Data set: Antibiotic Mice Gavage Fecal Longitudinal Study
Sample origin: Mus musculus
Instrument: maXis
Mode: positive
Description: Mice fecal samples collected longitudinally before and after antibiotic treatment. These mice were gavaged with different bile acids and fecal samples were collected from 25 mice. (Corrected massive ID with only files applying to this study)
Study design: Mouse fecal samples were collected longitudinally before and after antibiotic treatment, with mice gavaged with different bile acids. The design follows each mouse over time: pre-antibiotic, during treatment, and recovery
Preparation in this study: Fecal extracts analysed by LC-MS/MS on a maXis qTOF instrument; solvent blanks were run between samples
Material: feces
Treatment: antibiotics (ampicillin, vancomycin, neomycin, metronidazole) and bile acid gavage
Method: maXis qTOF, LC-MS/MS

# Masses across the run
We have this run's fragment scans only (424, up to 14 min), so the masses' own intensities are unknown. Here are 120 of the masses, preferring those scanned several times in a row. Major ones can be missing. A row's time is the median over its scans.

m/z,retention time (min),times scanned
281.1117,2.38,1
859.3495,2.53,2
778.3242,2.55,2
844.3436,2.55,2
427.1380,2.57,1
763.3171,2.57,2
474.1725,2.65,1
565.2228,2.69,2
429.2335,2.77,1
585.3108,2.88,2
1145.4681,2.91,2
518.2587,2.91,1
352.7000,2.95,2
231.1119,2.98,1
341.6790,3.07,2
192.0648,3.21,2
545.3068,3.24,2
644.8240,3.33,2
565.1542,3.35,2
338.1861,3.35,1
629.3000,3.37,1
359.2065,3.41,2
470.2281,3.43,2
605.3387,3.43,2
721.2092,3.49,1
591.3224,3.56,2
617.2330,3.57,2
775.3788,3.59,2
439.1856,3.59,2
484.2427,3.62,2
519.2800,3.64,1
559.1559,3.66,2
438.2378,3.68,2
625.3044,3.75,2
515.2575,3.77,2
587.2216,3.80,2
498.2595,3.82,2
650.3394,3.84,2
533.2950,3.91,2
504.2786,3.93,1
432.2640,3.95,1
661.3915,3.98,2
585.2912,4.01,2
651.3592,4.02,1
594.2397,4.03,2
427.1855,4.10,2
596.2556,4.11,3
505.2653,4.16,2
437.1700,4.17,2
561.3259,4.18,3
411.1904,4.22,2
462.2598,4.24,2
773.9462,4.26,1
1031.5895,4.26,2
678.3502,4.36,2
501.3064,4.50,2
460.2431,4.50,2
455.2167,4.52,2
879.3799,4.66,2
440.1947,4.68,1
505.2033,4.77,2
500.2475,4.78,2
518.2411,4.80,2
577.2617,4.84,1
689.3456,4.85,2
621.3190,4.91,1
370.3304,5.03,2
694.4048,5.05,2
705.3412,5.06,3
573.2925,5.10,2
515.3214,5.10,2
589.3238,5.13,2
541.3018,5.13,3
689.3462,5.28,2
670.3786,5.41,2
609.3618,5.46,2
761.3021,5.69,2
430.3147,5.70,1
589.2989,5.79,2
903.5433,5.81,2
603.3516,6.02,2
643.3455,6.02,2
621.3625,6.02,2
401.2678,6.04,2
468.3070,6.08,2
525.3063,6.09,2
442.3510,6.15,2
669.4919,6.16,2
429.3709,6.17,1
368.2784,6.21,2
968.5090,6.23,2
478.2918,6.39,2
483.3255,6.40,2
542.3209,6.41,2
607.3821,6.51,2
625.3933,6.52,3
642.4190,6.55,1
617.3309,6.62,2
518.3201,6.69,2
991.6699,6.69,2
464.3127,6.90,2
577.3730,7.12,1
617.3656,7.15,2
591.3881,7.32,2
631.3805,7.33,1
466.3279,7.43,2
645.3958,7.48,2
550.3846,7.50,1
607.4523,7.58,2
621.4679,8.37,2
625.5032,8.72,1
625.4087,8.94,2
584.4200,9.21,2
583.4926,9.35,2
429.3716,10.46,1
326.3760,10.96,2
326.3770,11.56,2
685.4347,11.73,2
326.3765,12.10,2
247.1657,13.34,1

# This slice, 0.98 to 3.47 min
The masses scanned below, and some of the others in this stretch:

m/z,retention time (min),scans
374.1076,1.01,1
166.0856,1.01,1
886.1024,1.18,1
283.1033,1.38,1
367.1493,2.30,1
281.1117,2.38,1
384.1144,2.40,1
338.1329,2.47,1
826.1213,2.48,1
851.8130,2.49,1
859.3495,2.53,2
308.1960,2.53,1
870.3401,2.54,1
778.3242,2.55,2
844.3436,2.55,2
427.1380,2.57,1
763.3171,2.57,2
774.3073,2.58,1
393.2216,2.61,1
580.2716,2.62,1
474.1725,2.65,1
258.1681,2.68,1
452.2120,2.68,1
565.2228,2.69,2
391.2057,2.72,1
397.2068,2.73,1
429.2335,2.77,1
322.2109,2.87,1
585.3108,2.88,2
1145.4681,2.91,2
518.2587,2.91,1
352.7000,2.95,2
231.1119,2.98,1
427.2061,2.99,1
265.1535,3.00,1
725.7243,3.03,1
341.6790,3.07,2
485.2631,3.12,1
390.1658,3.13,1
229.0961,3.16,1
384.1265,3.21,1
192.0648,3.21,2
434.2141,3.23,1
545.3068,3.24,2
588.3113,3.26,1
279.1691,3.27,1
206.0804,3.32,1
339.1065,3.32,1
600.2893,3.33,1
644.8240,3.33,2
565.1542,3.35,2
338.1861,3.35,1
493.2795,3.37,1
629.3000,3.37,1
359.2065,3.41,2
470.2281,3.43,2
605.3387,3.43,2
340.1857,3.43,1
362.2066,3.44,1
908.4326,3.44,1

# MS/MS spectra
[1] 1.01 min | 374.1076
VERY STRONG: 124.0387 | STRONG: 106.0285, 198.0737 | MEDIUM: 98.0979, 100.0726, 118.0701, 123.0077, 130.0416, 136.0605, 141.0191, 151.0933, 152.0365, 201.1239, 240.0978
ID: Tentative composition C15H20NO10+.
Peaks:
- 106.0285 = C6H4NO+
- 124.0387 = C6H6NO2+
- 136.0605 = C4H10NO4+
Possible structures for C15H19NO10 [M+H]+ (probability):
- CC(=O)OCC1OC(OC(C)=O)C(N=C=O)C(OC(C)=O)C1OC(C)=O: 6%
- CC(=O)OC1C(OC(C)=O)C2COC(=O)N2C(OC(C)=O)C1OC(C)=O: 5%
- CC(=O)OCC1OC2OC(=O)N(C(C)=O)C2C(OC(C)=O)C1OC(C)=O: 4%
- O=C(OCC(CO)OC1OC(C(=O)O)C(O)C(O)C1O)c1cccnc1 (in silico): 3%
- none of these: 82%

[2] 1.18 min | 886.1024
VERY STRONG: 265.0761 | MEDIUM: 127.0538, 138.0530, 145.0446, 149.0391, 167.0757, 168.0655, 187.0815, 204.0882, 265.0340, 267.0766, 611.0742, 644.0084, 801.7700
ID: By mass alone: 168.0655 C8H10NO3+, 127.0538 C10H7+.

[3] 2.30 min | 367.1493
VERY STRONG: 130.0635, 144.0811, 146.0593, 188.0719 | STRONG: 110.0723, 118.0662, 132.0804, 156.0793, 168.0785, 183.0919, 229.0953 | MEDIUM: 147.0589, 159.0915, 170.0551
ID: Tentatively 1-beta-D-Glucopyranosyl-L-tryptophan, NC(Cc1cn(C2OC(CO)C(O)C(O)C2O)c2ccccc12)C(=O)O (C17H22N2O7, [M+H]+).
Peaks:
- 132.0804 = C9H10N+
- 144.0811 = C10H10N+
- 146.0593 = C9H8NO+
- 159.0915 = C10H11N2+
- 168.0785 = C9H12O3+•
- 183.0919 = C12H11N2+
- 229.0953 = C13H13N2O2+
Possible structures for C17H22N2O7 [M+H]+ (probability):
- 1-beta-D-Glucopyranosyl-L-tryptophan, NC(Cc1cn(C2OC(CO)C(O)C(O)C2O)c2ccccc12)C(=O)O: 68%
- Tryptophan 2-C-mannoside, NC(Cc1c(C2OC(CO)C(O)C(O)C2O)[nH]c2ccccc12)C(=O)O: 9%
- none of these: 23%

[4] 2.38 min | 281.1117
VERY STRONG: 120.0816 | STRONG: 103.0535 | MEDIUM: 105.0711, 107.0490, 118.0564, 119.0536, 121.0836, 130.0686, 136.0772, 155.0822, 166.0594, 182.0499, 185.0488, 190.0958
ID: The ion is C13H17N2O5+. A better scan would help confirm this.

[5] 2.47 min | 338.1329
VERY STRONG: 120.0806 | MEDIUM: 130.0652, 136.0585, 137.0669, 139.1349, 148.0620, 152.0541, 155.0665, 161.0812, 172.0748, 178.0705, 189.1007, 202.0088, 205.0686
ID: Tentative composition C15H20N3O6+. A better scan would help confirm this.
Peaks:
- 120.0806 = C8H10N+
- 130.0652 = C9H8N+
- 148.0620 = C8H8N2O+•
- 152.0541 = C4H10NO5+
- 155.0665 = C3H11N2O5+
- 161.0812 = C7H13O4+
- 172.0748 = C11H10NO+
- 178.0705 = C6H12NO5+
- 189.1007 = C11H13N2O+
- 202.0088 = C5H4N3O6+

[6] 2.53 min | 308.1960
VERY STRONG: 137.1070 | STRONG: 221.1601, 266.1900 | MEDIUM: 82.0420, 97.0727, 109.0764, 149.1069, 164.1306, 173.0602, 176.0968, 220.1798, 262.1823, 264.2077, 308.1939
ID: Ion C16H26N3O3+, likely [M+H]+ of C16H25N3O3; structure open.
Peaks:
- 109.0764 = C6H9N2+
- 137.1070 = C8H13N2+
- 149.1069 = C9H13N2+
- 220.1798 = C13H22N3+
- 264.2077 = C15H26N3O+
- 308.1939 = precursor

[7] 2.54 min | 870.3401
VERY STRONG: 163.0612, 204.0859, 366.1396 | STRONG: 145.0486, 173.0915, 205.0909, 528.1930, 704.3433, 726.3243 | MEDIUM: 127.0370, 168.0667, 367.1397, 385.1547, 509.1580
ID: By mass alone: 173.0915 C7H13N2O3+.

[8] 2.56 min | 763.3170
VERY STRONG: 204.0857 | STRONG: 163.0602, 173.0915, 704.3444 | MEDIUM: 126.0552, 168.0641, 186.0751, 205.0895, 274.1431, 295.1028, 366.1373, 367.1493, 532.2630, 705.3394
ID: By mass alone: 173.0915 C7H13N2O3+, 126.0552 C6H8NO2+.

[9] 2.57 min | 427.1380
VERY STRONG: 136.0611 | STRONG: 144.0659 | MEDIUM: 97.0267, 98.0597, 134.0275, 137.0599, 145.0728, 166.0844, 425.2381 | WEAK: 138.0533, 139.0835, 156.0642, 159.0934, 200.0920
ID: Ion C16H23N6O6S+, likely [M+H]+ of C16H22N6O6S; structure open. Class: 5'-deoxyribonucleosides. A better scan would help confirm this.
Peaks:
- 98.0597 = C5H8NO+
- 134.0275 = C4H8NO2S+
- 136.0611 = C5H6N5+
- 144.0659 = C6H10NO3+
- 156.0642 = C7H10NO3+
Possible structures for C16H22N6O6S [M+H]+ (probability):
- CC(=O)NC(CCSCC1OC(n2cnc3c(N)ncnc32)C(O)C1O)C(=O)O (in silico): 17%
- none of these: 83%

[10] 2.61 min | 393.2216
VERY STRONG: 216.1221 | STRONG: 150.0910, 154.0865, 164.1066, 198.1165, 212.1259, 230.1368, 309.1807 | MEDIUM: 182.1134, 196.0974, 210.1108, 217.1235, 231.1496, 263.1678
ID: By mass alone: 154.0865 C8H12NO2+.

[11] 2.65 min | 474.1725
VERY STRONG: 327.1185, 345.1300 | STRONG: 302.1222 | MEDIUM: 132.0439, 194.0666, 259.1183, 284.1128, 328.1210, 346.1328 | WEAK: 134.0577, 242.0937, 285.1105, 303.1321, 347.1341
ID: [M+H]+ of C20H23N7O7, probably Folinic acid, Nc1nc(=O)c2c([nH]1)NCC(CNc1ccc(C(=O)NC(CCC(=O)O)C(=O)O)cc1)N2C=O.
Peaks:
- 132.0439 = C8H6NO+
- 303.1321 = C16H19N2O4+
- 345.1300 = C15H17N6O4+
Possible structures for C20H23N7O7 [M+H]+ (probability):
- Folinic acid, Nc1nc(=O)c2c([nH]1)NCC(CNc1ccc(C(=O)NC(CCC(=O)O)C(=O)O)cc1)N2C=O: 75%
- CN1C(=O)c2nc(N)nc(=O)n2CC1CNc1ccc(C(=O)NC(CCC(=O)O)C(=O)O)cc1: 5%
- 10-Formyltetrahydrofolate, Nc1nc2c(c(=O)[nH]1)NC(CN(C=O)c1ccc(C(=O)NC(CCC(=O)O)C(=O)O)cc1)CN2: 3%
- none of these: 17%

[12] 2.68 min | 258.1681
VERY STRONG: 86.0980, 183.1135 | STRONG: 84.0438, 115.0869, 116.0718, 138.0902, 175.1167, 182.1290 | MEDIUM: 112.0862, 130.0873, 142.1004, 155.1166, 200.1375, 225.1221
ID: By mass alone: 112.0862 C5H10N3+, 84.0438 C4H6NO+. Commonly read as 84.0438 (glutamate or glutamine fragment), though other structures fit.

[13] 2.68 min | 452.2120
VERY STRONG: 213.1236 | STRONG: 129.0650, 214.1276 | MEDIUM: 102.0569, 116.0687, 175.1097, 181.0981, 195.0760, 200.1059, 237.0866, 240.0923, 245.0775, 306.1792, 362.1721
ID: By mass alone: 129.0650 C5H9N2O2+.

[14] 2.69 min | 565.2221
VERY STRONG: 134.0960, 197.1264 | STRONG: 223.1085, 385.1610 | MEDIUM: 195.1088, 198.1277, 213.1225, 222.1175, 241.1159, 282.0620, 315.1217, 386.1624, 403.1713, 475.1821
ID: Neutral losses: C6H10O5 to 403.1713, C6H12O6 to 385.1610, C12H20O10 to 241.1159. By mass alone: 134.0960 C9H12N+.

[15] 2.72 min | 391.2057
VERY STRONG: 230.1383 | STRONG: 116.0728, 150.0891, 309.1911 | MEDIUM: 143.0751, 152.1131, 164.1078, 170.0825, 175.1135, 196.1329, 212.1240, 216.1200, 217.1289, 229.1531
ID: Neutral losses: C6H10O5 to 229.1531.

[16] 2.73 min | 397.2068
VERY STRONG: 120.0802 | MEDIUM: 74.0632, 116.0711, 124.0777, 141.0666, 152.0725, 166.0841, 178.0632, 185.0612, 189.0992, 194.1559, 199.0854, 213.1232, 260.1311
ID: By mass alone: 120.0802 C8H10N+, 116.0711 C5H10NO2+. Commonly read as 120.0802 (phenylalanine immonium), though other structures fit.

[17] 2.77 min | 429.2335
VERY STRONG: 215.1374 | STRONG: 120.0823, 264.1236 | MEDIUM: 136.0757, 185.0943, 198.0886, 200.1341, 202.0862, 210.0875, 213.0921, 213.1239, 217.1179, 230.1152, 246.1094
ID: Ion C19H33N4O7+, likely [M+H]+ of C19H32N4O7; structure open. Class: Polypeptides. A better scan would help confirm this.
Peaks:
- 136.0757 = C8H10NO+
- 185.0943 = C11H11N3+•
- 202.0862 = C12H12NO2+
- 210.0875 = C9H12N3O3+
- 213.1239 = C10H17N2O3+
- 215.1374 = C10H19N2O3+
- 217.1179 = C9H17N2O4+
- 264.1236 = C14H18NO4+
Possible structures for C19H32N4O7 [M+H]+ (probability):
- CC(C)C(N)C(=O)NC(CC(=O)O)C(=O)N1CCCC1C(=O)NC(C(=O)O)C(C)C (in silico): 11%
- none of these: 89%

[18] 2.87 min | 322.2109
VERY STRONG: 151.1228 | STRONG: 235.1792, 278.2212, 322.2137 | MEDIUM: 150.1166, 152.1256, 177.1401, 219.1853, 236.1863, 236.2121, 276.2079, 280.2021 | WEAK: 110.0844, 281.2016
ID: Neutral losses: CO2 to 278.2212. Candidate ion formulas, none certain: C17H28N3O3+ 0.57. If right, neutral C17H27N3O3, [M+H]+. Under C17H28N3O3+: assigned product ions: 280.2021 C15H26N3O2+, 278.2212 C16H28N3O+, 276.2079 C16H26N3O+, 236.2121 C14H26N3+, 235.1792 C14H23N2O+, 219.1853 C14H23N2+, 151.1228 C9H15N2+.

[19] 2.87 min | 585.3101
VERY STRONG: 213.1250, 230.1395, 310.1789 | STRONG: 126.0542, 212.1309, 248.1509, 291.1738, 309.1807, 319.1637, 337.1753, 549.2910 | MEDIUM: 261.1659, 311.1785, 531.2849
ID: Ion C27H45N4O10+, likely [M+H]+ of C27H44N4O10; structure open.
Peaks:
- 126.0542 = C6H8NO2+
- 212.1309 = C14H16N2+•
- 213.1250 = C13H15N3+•
- 230.1395 = C11H20NO4+
- 248.1509 = C14H20N2O2+•
- 291.1738 = C21H23O+
- 309.1807 = C16H25N2O4+
- 310.1789 = C20H24NO2+
- 319.1637 = C17H23N2O4+
- 337.1753 = C17H25N2O5+
- 549.2910 = C27H41N4O8+
Possible structures for C27H44N4O10 [M+H]+ (probability):
- CC(C)CC(NCC(=O)C(O)C(O)C(O)CO)C(=O)N1CCCC1C(=O)N1CCCC1C(=O)N1CCCC1C(=O)O (in silico): 11%
- CCC(C)C(NCC(=O)C(O)C(O)C(O)CO)C(=O)N1CCCC1C(=O)N1CCCC1C(=O)N1CCCC1C(=O)O (in silico): 3%
- none of these: 86%

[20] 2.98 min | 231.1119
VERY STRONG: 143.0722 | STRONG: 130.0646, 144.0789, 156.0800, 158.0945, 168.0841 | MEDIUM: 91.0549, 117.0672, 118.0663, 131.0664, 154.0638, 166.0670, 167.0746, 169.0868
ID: [M+H]+ of C13H14N2O2; a weak lead is Tetrahydroharman-3-carboxylic acid, CC1NC(C(=O)O)Cc2c1[nH]c1ccccc21 or something close to it. Class: Harmala alkaloids. A better scan would help confirm this.
Peaks:
- 91.0549 = C7H7+
- 130.0646 = C9H8N+
- 143.0722 = C10H9N+•
- 154.0638 = C11H8N+
- 156.0800 = C11H10N+
Possible structures for C13H14N2O2 [M+H]+ (probability):
- Tetrahydroharman-3-carboxylic acid, CC1NC(C(=O)O)Cc2c1[nH]c1ccccc21: 44%
- CC1NCC(C(=O)O)c2c1[nH]c1ccccc21: 5%
- CC1NC(=O)C(O)Cc2c1[nH]c1ccccc21: 4%
- CC1c2c([nH]c3ccccc23)CNC1C(=O)O: 3%
- none of these: 44%

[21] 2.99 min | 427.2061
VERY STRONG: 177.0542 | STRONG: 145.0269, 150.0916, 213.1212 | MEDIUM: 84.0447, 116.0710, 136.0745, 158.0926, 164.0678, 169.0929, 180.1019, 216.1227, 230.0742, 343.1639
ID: Ion C20H31N2O8+, likely [M+H]+ of C20H30N2O8; structure open. A better scan would help confirm this.
Peaks:
- 84.0447 = C4H6NO+
- 116.0710 = C5H10NO2+
- 136.0745 = C8H10NO+
- 150.0916 = C9H12NO+
- 177.0542 = C10H9O3+
- 180.1019 = C10H14NO2+
- 216.1227 = C10H18NO4+
- 343.1639 = C19H23N2O4+
Possible structures for C20H30N2O8 [M+H]+ (probability):
- COc1cc(C=CC(=O)NCCCCNCC(=O)C(O)C(O)C(O)CO)ccc1O (in silico): 17%
- none of these: 83%

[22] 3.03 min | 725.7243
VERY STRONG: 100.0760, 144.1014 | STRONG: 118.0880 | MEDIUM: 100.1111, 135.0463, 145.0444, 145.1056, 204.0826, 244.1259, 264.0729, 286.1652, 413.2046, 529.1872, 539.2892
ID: By mass alone: 100.1111 C6H14N+, 100.0760 C5H10NO+.

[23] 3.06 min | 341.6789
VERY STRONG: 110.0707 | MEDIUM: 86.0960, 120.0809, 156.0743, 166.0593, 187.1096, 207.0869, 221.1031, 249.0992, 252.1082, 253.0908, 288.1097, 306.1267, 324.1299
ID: By mass alone: 120.0809 C8H10N+, 110.0707 C5H8N3+, 86.0960 C5H12N+. Commonly read as 110.0707 (histidine immonium), though other structures fit.

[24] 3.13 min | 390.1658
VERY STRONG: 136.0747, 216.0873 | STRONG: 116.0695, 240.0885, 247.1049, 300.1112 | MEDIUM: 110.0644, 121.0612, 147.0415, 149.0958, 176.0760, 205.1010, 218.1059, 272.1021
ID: Tentative composition C19H24N3O6+.
Peaks:
- 116.0695 = C5H10NO2+
- 121.0612 = C3H9N2O3+
- 136.0747 = C8H10NO+
- 147.0415 = C7H5N3O+•
- 149.0958 = C10H13O+
- 205.1010 = C16H13+
- 216.0873 = C9H14NO5+
- 240.0885 = C14H12N2O2+•
- 272.1021 = C14H14N3O3+
- 300.1112 = C19H14N3O+
Possible structures for C19H23N3O6 [M+H]+ (probability):
- O=C1CCC(C(=O)NC(Cc2ccc(O)cc2)C(=O)N2CCCC2C(=O)O)N1: 15%
- none of these: 85%

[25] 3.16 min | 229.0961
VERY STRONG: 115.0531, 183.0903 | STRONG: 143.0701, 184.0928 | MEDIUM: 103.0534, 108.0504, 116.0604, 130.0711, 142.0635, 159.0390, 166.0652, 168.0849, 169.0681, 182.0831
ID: The ion is C13H13N2O2+. A better scan would help confirm this.
Peaks:
- 103.0534 = C8H7+
- 115.0531 = C9H7+
- 166.0652 = C12H8N+
- 182.0831 = C12H10N2+•
- 183.0903 = C12H11N2+

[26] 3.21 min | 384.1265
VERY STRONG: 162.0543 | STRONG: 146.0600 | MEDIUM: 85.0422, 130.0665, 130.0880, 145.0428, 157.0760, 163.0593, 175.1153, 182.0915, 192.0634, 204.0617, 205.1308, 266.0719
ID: Tentative composition C17H22NO9+. A better scan would help confirm this.
Peaks:
- 146.0600 = C9H8NO+
- 162.0543 = C9H8NO2+

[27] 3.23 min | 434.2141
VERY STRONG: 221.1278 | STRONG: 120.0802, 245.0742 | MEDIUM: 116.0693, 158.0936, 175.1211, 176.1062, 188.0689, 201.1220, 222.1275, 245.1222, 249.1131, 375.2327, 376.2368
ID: By mass alone: 120.0802 C8H10N+, 116.0693 C5H10NO2+. Commonly read as 120.0802 (phenylalanine immonium), though other structures fit.

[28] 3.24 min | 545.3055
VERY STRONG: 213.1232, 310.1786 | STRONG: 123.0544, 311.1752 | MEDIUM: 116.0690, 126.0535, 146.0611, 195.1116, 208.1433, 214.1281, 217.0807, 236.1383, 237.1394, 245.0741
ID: Ion C27H41N6O6+, likely [M+H]+ of C27H40N6O6; structure open.
Peaks:
- 123.0544 = C6H7N2O+
- 126.0535 = C4H6N4O+•
- 195.1116 = C10H15N2O2+
- 208.1433 = C11H18N3O+
- 213.1232 = C10H17N2O3+
- 217.0807 = C8H13N2O5+
- 236.1383 = C12H18N3O2+
- 310.1786 = C20H24NO2+
- 311.1752 = C19H23N2O2+

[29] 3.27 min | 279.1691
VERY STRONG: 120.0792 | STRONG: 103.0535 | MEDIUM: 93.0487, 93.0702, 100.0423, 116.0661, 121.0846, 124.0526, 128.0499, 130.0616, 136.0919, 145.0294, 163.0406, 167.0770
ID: Ion C15H23N2O3+, likely [M+H]+ of C15H22N2O3; structure open.

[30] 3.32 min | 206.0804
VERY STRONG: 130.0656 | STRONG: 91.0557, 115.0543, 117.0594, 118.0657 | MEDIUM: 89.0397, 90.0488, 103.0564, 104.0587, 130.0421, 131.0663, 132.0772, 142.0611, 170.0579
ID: [M+H]+ of C11H11NO3, probably Indolelactic acid, O=C(O)C(O)Cc1c[nH]c2ccccc12. A better scan would help confirm this.
Peaks:
- 115.0543 = C9H7+
- 118.0657 = C8H8N+
- 130.0656 = C9H8N+ indolylmethyl (quinolinium)
Possible structures for C11H11NO3 [M+H]+ (probability):
- Indolelactic acid, O=C(O)C(O)Cc1c[nH]c2ccccc12: 84%
- none of these: 16%

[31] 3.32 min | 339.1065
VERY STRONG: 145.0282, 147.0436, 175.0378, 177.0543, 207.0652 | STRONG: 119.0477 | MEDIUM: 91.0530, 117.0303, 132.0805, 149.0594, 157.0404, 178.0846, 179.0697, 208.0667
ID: Ion C16H19O8+, likely [M+H]+ of C16H18O8; structure open.
Peaks:
- 91.0530 = C7H7+
- 145.0282 = C9H5O2+
- 147.0436 = C9H7O2+
- 149.0594 = C9H9O2+
- 175.0378 = C10H7O3+
- 177.0543 = C10H9O3+
- 179.0697 = C10H11O3+
- 207.0652 = C11H11O4+
Possible structures for C16H18O8 [M+H]+ (probability):
- COc1cc(C=CC(=O)OCC2OC(=O)CC2O)cc(OC)c1O (in silico): 18%
- none of these: 82%

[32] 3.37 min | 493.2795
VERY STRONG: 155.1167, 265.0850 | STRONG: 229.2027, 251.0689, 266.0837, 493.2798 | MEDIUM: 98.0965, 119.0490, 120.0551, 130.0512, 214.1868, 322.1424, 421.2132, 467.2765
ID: [M+H]+ of C28H36N4O4; a weak lead is O=C1C2c3cc(ccc3OC2c2ccc(O)cc2)C2CC(O)=NCCCN1CCCCNCCCN2 or something close to it. Class: 2-arylbenzofuran flavonoids. A better scan would help confirm this.
Peaks:
- 98.0965 = C6H12N+
- 119.0490 = C8H7O+
- 120.0551 = C6H6N3+
- 130.0512 = C8H6N2+•
- 155.1167 = C8H15N2O+
- 251.0689 = C16H11O3+
- 265.0850 = C17H13O3+
- 266.0837 = C19H10N2+•
- 322.1424 = C20H20NO3+
- 467.2765 = C27H37N3O4+•
- 493.2798 = precursor
Possible structures for C28H36N4O4 [M+H]+ (probability):
- O=C1C2c3cc(ccc3OC2c2ccc(O)cc2)C2CC(O)=NCCCN1CCCCNCCCN2: 30%
- O=C1CC2NCCCCNCCCN(CCCN1)C(=O)C1c3cc2ccc3OC1c1ccc(O)cc1: 7%
- O=C1CC2NCCCNCCCCN(CCCN1)C(=O)C=Cc1ccc(O)c(c1)Oc1ccc2cc1: 6%
- O=C1CC2NCCCNCCCCN(CCCN1)C(=O)C1c3c(cccc32)OC1c1ccc(O)cc1: 5%
- none of these: 52%

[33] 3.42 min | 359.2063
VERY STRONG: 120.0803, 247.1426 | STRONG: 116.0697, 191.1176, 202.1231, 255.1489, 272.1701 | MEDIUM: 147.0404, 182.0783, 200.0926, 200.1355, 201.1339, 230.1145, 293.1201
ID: By mass alone: 120.0803 C8H10N+, 116.0697 C5H10NO2+. Commonly read as 120.0803 (phenylalanine immonium), though other structures fit.

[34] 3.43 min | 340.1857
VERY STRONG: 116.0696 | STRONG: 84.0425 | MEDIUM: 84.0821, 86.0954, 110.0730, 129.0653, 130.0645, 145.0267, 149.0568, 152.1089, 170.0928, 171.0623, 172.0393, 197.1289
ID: Ion C16H26N3O5+, likely [M+H]+ of C16H25N3O5; structure open. A better scan would help confirm this.
Peaks:
- 86.0954 = C5H12N+
- 116.0696 = C5H10NO2+
- 129.0653 = C5H9N2O2+
- 130.0645 = C9H8N+
- 170.0928 = C7H12N3O2+
- 172.0393 = C10H6NO2+
- 197.1289 = C10H17N2O2+
Possible structures for C16H25N3O5 [M+H]+ (probability):
- CCC(C)C(NC(=O)C1CCC(=O)N1)C(=O)N1CCCC1C(=O)O: 35%
- CC(C)CC(NC(=O)C1CCC(=O)N1)C(=O)N1CCCC1C(=O)O: 15%
- CCCCC(NC(=O)C1CCC(=O)N1)C(=O)N1CCCC1C(=O)O: 3%
- C=CC(=O)NCC(=O)NC(C(=O)N1CCCC1C(=O)O)C(C)CC (in silico): 3%
- none of these: 44%

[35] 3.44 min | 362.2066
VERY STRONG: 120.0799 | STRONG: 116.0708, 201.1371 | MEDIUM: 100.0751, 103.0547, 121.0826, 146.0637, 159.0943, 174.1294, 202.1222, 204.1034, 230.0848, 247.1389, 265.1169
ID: Ion C19H28N3O4+, likely [M+H]+ of C19H27N3O4; structure open.
Peaks:
- 100.0751 = C5H10NO+
- 103.0547 = C8H7+
- 116.0708 = C5H10NO2+
- 120.0799 = C8H10N+
- 201.1371 = C13H17N2+
- 202.1222 = C13H16NO+
- 265.1169 = C13H17N2O4+
Possible structures (probability):
- Phe-Val-Pro, CC(C)C(NC(=O)C(N)Cc1ccccc1)C(=O)N1CCCC1C(=O)O as [M+H]+: 15%
- Phe-Thr-Ile, CCC(C)C(NC(=O)C(NC(=O)C(N)Cc1ccccc1)C(C)O)C(=O)O as [M+H-H2O]+: 11%
- Val-Phe-Pro, CC(C)C(N)C(=O)NC(Cc1ccccc1)C(=O)N1CCCC1C(=O)O as [M+H]+: 8%
- CC=C(NC(=O)C(NC(=O)C(N)Cc1ccccc1)C(C)CC)C(=O)O as [M+H]+ (in silico): 3%
- none of these: 63%

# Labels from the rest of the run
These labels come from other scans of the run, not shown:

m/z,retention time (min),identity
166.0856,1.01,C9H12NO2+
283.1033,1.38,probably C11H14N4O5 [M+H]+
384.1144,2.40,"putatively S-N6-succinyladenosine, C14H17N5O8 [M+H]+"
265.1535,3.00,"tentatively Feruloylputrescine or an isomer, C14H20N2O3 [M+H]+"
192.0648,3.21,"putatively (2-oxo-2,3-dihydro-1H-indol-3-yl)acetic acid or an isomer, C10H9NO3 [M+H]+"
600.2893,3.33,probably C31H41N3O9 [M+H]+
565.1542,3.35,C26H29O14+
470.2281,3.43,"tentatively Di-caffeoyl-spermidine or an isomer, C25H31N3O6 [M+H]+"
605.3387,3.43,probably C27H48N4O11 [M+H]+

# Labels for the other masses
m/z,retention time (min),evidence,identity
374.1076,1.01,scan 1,tentatively C15H20NO10+
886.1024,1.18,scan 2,unlabelled
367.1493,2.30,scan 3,"tentatively 1-beta-D-Glucopyranosyl-L-tryptophan, C17H22N2O7 [M+H]+"
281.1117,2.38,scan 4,probably C13H17N2O5+
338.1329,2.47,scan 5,tentatively C15H20N3O6+
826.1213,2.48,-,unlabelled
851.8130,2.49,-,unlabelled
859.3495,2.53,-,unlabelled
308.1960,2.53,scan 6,probably C16H25N3O3 [M+H]+
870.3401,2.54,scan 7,unlabelled
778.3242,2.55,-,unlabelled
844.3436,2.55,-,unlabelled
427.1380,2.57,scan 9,probably C16H22N6O6S [M+H]+
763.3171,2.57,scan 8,unlabelled
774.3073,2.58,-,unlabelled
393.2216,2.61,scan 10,unlabelled
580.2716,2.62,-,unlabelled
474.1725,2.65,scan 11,"likely Folinic acid, C20H23N7O7 [M+H]+"
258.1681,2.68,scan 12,unlabelled
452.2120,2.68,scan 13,unlabelled
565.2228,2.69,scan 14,unlabelled
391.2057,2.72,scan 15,unlabelled
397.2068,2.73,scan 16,unlabelled
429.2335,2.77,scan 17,probably C19H32N4O7 [M+H]+
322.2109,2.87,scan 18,unlabelled
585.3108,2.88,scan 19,probably C27H44N4O10 [M+H]+
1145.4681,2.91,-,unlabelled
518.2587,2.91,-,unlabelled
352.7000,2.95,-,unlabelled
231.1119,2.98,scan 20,"tentatively Tetrahydroharman-3-carboxylic acid or an isomer, C13H14N2O2 [M+H]+"
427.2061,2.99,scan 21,probably C20H30N2O8 [M+H]+
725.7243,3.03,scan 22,unlabelled
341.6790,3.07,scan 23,unlabelled
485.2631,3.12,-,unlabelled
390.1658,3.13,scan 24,tentatively C19H24N3O6+
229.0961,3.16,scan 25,probably C13H13N2O2+
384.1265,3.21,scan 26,tentatively C17H22NO9+
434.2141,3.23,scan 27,unlabelled
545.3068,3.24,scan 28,probably C27H40N6O6 [M+H]+
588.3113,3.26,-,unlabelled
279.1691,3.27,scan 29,probably C15H22N2O3 [M+H]+
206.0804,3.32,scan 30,"likely Indolelactic acid, C11H11NO3 [M+H]+"
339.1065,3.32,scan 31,probably C16H18O8 [M+H]+
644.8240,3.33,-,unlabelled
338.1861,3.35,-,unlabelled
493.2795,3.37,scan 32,"tentatively O=C1C2c3cc(ccc3OC2c2ccc(O)cc2)C2CC(O)=NCCCN1CCCCNCCCN2 or an isomer, C28H36N4O4 [M+H]+"
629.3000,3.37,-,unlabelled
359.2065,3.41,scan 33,unlabelled
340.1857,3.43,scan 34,probably C16H25N3O5 [M+H]+
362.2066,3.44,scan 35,probably C19H27N3O4 [M+H]+
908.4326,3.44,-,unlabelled